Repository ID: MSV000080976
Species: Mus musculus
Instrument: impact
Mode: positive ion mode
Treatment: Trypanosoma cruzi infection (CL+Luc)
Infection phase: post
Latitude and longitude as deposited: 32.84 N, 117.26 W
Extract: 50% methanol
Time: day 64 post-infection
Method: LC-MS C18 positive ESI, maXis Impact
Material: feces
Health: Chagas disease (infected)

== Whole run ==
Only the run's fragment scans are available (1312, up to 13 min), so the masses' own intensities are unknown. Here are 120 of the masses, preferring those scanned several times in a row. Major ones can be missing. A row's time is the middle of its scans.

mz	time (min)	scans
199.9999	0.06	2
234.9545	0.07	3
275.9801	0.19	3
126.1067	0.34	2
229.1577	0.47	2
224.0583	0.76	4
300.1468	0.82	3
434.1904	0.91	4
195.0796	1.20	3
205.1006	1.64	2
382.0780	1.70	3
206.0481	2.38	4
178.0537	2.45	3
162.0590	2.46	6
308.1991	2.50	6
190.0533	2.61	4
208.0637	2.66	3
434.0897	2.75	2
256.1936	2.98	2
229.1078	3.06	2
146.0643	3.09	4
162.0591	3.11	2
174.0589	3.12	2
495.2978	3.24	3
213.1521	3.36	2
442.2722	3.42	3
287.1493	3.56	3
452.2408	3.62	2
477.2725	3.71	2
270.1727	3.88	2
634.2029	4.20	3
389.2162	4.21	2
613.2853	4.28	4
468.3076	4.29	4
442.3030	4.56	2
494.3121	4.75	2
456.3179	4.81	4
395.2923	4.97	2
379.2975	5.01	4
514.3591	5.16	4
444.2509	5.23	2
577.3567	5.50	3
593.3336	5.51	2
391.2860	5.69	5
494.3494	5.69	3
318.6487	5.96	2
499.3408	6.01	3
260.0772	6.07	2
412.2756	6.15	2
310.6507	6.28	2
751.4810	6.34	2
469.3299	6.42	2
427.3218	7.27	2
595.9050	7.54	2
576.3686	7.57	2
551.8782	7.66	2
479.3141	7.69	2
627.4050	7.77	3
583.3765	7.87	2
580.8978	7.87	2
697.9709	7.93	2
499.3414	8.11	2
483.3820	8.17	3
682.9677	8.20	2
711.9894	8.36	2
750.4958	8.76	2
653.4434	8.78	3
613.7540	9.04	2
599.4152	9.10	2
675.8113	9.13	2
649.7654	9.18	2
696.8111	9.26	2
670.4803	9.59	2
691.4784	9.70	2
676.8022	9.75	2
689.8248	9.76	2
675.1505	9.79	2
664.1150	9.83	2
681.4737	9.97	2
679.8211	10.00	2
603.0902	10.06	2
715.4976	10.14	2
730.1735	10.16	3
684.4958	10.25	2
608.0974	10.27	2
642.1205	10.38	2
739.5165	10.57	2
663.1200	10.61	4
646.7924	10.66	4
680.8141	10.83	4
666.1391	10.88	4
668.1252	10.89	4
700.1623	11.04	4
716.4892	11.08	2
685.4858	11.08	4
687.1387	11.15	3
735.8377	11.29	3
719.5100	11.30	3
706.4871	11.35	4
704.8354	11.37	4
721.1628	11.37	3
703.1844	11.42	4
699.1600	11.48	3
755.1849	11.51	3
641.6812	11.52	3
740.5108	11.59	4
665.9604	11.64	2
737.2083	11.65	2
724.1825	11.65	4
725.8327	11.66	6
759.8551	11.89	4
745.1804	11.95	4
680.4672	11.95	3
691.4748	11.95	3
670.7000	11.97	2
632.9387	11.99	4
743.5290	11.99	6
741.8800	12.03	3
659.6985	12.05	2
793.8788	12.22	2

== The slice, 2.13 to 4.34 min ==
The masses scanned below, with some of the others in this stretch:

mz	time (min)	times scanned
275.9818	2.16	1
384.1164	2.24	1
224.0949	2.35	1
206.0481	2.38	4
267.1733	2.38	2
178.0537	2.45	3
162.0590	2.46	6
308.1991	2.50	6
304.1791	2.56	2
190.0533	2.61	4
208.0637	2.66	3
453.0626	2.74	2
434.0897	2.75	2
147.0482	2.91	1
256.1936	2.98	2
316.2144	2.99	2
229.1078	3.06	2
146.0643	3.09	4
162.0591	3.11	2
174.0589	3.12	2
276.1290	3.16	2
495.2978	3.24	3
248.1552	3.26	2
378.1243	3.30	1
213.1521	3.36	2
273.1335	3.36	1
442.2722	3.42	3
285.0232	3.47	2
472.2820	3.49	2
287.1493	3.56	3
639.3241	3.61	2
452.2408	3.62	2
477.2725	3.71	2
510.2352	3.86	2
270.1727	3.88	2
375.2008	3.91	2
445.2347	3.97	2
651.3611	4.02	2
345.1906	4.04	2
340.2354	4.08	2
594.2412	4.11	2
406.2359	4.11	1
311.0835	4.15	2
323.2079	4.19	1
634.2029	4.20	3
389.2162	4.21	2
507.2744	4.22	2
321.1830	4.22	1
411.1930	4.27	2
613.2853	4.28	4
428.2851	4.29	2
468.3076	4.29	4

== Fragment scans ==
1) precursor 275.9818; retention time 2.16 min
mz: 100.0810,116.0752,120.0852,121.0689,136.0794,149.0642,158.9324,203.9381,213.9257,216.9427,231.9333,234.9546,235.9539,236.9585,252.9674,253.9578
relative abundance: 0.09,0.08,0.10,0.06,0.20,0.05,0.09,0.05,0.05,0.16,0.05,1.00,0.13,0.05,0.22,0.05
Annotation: Likely inorganic or metal-containing ion.

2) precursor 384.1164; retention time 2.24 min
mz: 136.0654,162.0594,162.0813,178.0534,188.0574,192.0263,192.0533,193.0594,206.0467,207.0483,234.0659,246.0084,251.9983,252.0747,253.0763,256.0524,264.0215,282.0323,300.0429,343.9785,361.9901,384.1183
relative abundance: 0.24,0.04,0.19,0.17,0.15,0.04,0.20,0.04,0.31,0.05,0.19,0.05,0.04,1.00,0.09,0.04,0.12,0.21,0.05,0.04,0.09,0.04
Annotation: Tentatively S-N6-succinyladenosine, O=C(O)CC(Nc1ncnc2c1ncn2C1OC(CO)C(O)C1O)C(=O)O (C14H17N5O8, [M+H]+).
Ranked candidates for C14H17N5O8 [M+H]+:
S-N6-succinyladenosine, O=C(O)CC(Nc1ncnc2c1ncn2C1OC(CO)C(O)C1O)C(=O)O, p=70%
other, p=30%
Peaks:
192.0533 = C7H6N5O2+
234.0659 = C11H10N2O4+•
252.0747 = C9H10N5O4+
264.0215 = C5H6N5O8+
384.1183 = C14H18N5O8+ (precursor)

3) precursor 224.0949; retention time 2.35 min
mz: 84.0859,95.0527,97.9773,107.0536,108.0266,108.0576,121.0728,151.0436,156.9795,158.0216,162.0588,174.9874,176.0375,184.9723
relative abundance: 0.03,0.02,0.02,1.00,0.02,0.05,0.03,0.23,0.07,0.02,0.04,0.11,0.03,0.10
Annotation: Candidate ion formulas, none certain: C8H18NO4S+ 0.22. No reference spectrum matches.

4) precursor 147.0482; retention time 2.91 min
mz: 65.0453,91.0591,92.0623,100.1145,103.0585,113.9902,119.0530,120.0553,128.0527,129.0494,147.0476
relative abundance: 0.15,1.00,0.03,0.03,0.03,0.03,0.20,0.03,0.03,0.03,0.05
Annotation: Precursor loses CO to 119.0530. Candidate ion formulas, none certain: C6H11O2S+ 0.44. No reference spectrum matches.

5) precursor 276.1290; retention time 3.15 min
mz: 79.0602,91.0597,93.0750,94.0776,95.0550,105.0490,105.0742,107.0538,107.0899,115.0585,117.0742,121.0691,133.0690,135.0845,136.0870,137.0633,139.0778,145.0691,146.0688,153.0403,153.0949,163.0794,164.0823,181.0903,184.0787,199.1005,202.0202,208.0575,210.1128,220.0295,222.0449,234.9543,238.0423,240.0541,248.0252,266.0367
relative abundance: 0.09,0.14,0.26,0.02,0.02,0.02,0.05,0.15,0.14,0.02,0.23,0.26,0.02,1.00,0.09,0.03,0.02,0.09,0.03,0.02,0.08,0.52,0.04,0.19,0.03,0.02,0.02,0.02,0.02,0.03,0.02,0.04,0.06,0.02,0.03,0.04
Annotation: Tentative composition C12H22NO4S+.
Peaks:
105.0742 = C5H13S+
107.0538 = C4H11OS+
117.0742 = C6H13S+
121.0691 = C5H13OS+
135.0845 = C6H15OS+
145.0691 = C7H13OS+
163.0794 = C7H15O2S+
181.0903 = C7H17O3S+

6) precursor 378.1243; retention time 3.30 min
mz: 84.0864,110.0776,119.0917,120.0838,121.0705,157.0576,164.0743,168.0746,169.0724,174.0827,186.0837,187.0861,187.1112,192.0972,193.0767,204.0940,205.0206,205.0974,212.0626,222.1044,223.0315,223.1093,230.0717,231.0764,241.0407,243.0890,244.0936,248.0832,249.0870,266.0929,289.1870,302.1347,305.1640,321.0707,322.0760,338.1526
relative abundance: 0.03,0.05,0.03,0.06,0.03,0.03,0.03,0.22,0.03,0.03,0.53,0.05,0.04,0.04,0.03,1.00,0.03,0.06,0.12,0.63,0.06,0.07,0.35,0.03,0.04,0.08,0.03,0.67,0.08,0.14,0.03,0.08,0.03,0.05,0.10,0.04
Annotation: No formula scored well. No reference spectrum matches.

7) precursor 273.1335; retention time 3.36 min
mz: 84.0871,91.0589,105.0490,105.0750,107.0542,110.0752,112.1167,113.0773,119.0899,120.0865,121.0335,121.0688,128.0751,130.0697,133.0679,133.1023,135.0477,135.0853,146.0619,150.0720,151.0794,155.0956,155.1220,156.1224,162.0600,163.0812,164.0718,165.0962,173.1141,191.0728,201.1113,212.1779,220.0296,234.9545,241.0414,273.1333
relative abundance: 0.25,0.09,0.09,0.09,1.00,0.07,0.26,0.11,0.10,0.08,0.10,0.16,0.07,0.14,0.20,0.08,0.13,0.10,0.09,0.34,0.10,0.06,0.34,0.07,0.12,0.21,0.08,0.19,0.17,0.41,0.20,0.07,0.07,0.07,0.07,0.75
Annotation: No formula scored well. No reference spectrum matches.

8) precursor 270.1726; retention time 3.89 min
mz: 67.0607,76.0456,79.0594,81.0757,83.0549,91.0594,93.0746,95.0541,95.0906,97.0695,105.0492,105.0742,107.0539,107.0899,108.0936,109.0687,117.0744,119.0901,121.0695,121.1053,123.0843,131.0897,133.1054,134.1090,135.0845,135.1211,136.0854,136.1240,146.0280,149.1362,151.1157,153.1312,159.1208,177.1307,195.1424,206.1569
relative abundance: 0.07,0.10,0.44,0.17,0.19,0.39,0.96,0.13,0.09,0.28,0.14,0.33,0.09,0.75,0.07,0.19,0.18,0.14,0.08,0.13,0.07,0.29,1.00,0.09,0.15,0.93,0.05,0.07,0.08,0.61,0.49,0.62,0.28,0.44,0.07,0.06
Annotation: Tentative composition C14H24NO4+. The call may need more than this one scan. Much of the strong signal is not assigned to this ion.

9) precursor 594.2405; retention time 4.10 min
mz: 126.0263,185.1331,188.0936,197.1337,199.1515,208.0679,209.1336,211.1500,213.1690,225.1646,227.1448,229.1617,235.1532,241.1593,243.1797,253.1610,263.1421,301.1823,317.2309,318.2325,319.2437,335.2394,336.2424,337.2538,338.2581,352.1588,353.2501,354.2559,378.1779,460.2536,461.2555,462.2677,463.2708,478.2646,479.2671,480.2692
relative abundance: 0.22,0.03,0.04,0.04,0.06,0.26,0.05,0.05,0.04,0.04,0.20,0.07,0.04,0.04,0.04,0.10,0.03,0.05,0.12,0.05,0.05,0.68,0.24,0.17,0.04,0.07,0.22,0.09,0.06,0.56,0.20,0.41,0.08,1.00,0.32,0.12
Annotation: Likely formula C26H43NO10S2 ([M+H]+, ion C26H44NO10S2+).
Ranked candidates for C26H43NO10S2 [M+H]+:
CC(CCC(=O)NCCS(=O)(=O)O)C1CCC2C3C(=O)CC4CC(OS(=O)(=O)O)CCC4(C)C3CC(O)C12C (in silico), p=4%
CC(CCC(=O)NCCS(=O)(=O)O)C1CCC2C3C(OS(=O)(=O)O)CC4CC(=O)CCC4(C)C3CC(O)C12C (in silico), p=3%
CC(CCC(=O)NCCS(=O)(=O)O)C1CCC2C3C(O)CC4CC(=O)CCC4(C)C3CC(OS(=O)(=O)O)C12C (in silico), p=3%
other, p=90%
Peaks:
188.0936 = C8H14NO4+
197.1337 = C15H17+
199.1515 = C12H23S+
209.1336 = C16H17+
211.1500 = C16H19+
213.1690 = C13H25S+
225.1646 = C17H21+
227.1448 = C16H19O+
235.1532 = C15H23S+
253.1610 = C18H21O+
301.1823 = C19H25O3+
317.2309 = C21H33S+
319.2437 = C24H31+
335.2394 = C24H31O+
337.2538 = C24H33O+
352.1588 = C18H26NO4S+
353.2501 = C24H33O2+
460.2536 = C23H40O7S+•

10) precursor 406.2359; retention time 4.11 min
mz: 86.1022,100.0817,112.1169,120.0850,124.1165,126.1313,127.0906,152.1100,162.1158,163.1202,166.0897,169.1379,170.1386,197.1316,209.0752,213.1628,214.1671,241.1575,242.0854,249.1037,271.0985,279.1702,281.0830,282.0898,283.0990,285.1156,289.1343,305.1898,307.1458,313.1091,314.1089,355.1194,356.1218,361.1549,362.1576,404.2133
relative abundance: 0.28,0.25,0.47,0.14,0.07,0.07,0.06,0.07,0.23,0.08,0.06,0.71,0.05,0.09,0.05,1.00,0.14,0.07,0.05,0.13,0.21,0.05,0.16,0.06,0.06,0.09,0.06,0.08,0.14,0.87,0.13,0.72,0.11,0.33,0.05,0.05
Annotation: Tentative composition C21H32N3O5+. A better scan would help confirm this. Much of the strong signal is not assigned to this ion.

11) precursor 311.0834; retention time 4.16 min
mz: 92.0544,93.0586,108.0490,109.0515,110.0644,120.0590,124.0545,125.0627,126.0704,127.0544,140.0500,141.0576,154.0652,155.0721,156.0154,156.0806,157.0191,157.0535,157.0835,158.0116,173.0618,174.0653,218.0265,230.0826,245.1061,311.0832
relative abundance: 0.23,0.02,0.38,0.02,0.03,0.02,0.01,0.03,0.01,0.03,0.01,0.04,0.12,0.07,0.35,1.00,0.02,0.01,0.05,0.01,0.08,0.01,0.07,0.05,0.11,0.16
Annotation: [M+H]+ of C12H14N4O4S, probably Sulfadimethoxine, COc1cc(NS(=O)(=O)c2ccc(N)cc2)nc(OC)n1.

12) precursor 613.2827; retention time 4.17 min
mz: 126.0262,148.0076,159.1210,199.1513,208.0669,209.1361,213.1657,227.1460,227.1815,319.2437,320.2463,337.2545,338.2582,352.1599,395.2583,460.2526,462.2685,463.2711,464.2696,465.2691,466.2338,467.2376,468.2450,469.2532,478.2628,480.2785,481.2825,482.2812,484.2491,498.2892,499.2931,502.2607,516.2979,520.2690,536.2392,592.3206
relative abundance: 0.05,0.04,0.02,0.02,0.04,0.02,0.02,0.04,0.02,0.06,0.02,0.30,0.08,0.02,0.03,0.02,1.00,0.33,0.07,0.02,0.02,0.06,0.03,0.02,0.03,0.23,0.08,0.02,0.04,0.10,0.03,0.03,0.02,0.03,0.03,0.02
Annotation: Tentative composition C26H49N2O10S2+.
Ranked candidates for C26H45NO10S2 [M+NH4]+:
3-Sulfocholyltaurine, CC(CCC(=O)NCCS(=O)(=O)O)C1CCC2C3C(O)CC4CC(OS(=O)(=O)O)CCC4(C)C3CC(O)C12C, p=42%
CC(CCC(=O)NCCS(=O)(=O)O)C1CCC2C3C(OS(=O)(=O)O)CC4CC(O)CCC4(C)C3CC(O)C12C, p=6%
other, p=52%

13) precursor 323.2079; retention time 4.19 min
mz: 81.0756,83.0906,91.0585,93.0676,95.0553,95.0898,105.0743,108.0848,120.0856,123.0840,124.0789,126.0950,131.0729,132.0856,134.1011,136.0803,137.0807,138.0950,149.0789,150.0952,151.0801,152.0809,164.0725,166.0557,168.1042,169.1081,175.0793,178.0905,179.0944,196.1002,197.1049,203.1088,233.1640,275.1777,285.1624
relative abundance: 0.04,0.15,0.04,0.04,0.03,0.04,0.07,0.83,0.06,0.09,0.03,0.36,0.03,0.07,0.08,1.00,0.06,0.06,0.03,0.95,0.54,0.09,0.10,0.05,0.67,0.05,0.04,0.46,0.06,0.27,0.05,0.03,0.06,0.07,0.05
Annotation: Tentative composition C15H31O7+. This ion alone may not settle the call. Much of the strong signal is not assigned to this ion.

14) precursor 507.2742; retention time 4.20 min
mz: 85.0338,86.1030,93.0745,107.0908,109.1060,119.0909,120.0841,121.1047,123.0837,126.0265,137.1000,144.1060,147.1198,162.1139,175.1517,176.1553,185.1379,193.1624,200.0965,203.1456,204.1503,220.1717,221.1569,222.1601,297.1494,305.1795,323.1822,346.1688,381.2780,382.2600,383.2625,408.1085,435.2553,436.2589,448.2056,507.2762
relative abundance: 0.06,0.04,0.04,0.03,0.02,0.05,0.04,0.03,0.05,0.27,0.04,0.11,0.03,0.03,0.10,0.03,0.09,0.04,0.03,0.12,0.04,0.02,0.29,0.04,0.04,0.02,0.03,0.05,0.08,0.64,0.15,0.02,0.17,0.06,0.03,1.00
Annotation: Tentative composition C23H43N2O8S+.
Peaks:
120.0841 = C5H14NS+
162.1139 = C7H16NO3+
185.1379 = C11H21S+
297.1494 = C11H25N2O5S+
323.1822 = C13H27N2O7+
346.1688 = C16H28NO5S+
381.2780 = C21H37N2O4+
382.2600 = C21H36NO5+
435.2553 = C20H39N2O6S+
507.2762 = C23H43N2O8S+ (precursor)

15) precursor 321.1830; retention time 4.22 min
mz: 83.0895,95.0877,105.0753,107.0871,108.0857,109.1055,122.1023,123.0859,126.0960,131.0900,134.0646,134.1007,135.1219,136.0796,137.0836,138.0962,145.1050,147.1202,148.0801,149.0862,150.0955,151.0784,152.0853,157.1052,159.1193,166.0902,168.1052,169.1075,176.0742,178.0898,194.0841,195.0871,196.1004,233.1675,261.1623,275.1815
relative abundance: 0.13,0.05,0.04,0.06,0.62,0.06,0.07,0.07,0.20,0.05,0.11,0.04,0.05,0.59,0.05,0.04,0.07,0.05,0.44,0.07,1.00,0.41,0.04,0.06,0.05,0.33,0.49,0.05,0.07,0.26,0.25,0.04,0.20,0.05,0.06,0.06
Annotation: Tentative composition C17H25N2O4+. The call may need more than this one scan. Much of the strong signal is not assigned to this ion.

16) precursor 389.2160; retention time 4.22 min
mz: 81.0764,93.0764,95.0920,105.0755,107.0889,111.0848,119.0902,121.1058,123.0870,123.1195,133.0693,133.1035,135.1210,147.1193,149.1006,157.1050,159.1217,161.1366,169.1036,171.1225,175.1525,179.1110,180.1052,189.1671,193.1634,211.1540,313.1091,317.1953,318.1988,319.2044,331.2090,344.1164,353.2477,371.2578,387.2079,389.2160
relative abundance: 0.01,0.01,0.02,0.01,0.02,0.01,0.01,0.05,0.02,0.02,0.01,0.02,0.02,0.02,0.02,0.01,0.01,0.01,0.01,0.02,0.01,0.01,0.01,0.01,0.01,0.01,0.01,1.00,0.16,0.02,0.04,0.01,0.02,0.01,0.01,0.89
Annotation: Tentatively CCCCOCCOCCOCCOCCOCCOCCC(=O)O (C17H34O8, [M+Na]+). A better scan would help confirm this.
Ranked candidates for C17H34O8 [M+Na]+:
CCCCOCCOCCOCCOCCOCCOCCC(=O)O, p=64%
other, p=36%
Peaks:
317.1953 = C14H30NaO6+
389.2160 = C17H34NaO8+ (precursor)

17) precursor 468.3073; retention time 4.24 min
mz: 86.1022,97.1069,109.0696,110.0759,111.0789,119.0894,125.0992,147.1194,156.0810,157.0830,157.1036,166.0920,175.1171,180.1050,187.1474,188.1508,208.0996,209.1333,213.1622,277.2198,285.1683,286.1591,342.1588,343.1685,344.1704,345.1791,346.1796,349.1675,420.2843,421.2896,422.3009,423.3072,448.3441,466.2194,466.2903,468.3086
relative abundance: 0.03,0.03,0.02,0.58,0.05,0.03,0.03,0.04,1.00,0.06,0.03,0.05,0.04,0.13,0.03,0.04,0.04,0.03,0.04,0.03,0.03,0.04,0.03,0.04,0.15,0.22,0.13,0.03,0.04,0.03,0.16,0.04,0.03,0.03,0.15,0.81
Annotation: Tentative composition C24H42N3O6+. A better scan would help confirm this.

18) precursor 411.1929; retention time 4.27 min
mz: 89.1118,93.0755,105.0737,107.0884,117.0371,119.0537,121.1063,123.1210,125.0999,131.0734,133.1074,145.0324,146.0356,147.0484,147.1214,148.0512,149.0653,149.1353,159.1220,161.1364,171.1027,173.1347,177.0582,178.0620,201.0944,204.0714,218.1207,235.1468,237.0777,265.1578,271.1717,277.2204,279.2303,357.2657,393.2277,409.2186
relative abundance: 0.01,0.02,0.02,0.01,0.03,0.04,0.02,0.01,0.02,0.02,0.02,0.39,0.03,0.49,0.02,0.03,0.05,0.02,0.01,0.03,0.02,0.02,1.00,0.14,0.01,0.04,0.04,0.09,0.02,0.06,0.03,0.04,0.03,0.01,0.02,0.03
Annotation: Composition C23H27N2O5+; not identified further. A better scan would help confirm this.

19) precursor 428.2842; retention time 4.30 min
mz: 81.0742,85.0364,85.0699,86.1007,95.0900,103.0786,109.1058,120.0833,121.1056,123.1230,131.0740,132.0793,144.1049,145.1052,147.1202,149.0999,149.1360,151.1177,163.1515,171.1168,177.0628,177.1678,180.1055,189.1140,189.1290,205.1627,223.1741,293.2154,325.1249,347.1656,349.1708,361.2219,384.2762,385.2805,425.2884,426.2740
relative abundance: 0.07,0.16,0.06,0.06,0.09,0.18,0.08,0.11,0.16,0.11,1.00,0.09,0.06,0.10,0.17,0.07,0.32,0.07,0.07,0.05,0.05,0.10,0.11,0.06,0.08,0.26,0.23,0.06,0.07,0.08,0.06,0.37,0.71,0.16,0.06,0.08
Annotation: No formula scored well. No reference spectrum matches.

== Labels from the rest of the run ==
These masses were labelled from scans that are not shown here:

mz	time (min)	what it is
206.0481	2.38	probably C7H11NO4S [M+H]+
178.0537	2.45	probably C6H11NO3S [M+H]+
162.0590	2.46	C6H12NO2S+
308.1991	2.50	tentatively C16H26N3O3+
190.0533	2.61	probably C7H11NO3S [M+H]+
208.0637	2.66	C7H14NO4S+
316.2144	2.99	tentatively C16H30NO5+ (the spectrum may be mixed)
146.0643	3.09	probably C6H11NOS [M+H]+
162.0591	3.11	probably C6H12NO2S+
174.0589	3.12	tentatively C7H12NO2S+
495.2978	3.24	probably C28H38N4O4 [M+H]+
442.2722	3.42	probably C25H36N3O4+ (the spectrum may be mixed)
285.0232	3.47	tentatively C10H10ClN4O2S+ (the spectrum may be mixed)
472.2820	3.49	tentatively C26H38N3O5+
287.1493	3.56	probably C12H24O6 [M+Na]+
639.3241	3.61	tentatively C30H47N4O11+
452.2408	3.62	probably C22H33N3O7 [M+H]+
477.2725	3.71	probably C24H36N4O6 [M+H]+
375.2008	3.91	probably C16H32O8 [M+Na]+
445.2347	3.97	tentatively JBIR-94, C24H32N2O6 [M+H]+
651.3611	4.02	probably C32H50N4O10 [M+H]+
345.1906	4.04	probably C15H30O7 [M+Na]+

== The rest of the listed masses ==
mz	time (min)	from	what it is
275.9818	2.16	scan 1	probably an inorganic or metal-containing ion
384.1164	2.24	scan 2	tentatively S-N6-succinyladenosine, C14H17N5O8 [M+H]+
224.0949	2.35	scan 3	unknown
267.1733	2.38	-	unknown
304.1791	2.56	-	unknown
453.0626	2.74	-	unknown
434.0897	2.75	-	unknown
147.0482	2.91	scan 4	unknown
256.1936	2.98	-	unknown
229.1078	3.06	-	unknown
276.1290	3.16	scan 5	tentatively C12H22NO4S+
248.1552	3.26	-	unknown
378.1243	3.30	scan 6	unknown
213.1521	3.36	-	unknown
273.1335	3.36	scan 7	unknown
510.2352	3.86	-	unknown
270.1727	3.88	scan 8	tentatively C14H24NO4+ (the spectrum may be mixed)
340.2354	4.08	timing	probably [M+NH4]+ of the molecule that gives 345.1906 (C15H30O7)
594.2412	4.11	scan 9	probably C26H43NO10S2 [M+H]+
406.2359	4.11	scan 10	tentatively C21H32N3O5+ (the spectrum may be mixed)
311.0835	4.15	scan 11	likely Sulfadimethoxine, C12H14N4O4S [M+H]+, often an added standard
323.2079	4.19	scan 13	tentatively C15H31O7+ (the spectrum may be mixed)
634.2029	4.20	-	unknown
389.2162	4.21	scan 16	tentatively CCCCOCCOCCOCCOCCOCCOCCC(=O)O, C17H34O8 [M+Na]+, usually a lab contaminant
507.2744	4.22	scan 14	tentatively C23H43N2O8S+
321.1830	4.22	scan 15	tentatively C17H25N2O4+ (the spectrum may be mixed)
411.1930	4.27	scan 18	probably C23H27N2O5+
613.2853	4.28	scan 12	tentatively C26H49N2O10S2+
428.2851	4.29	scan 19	unknown
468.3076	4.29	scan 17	tentatively C24H42N3O6+

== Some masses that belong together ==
- At 4.04 min, 2 masses probably come from one molecule, C15H30O7: 345.1906 [M+Na]+ and 340.2354 [M+NH4]+.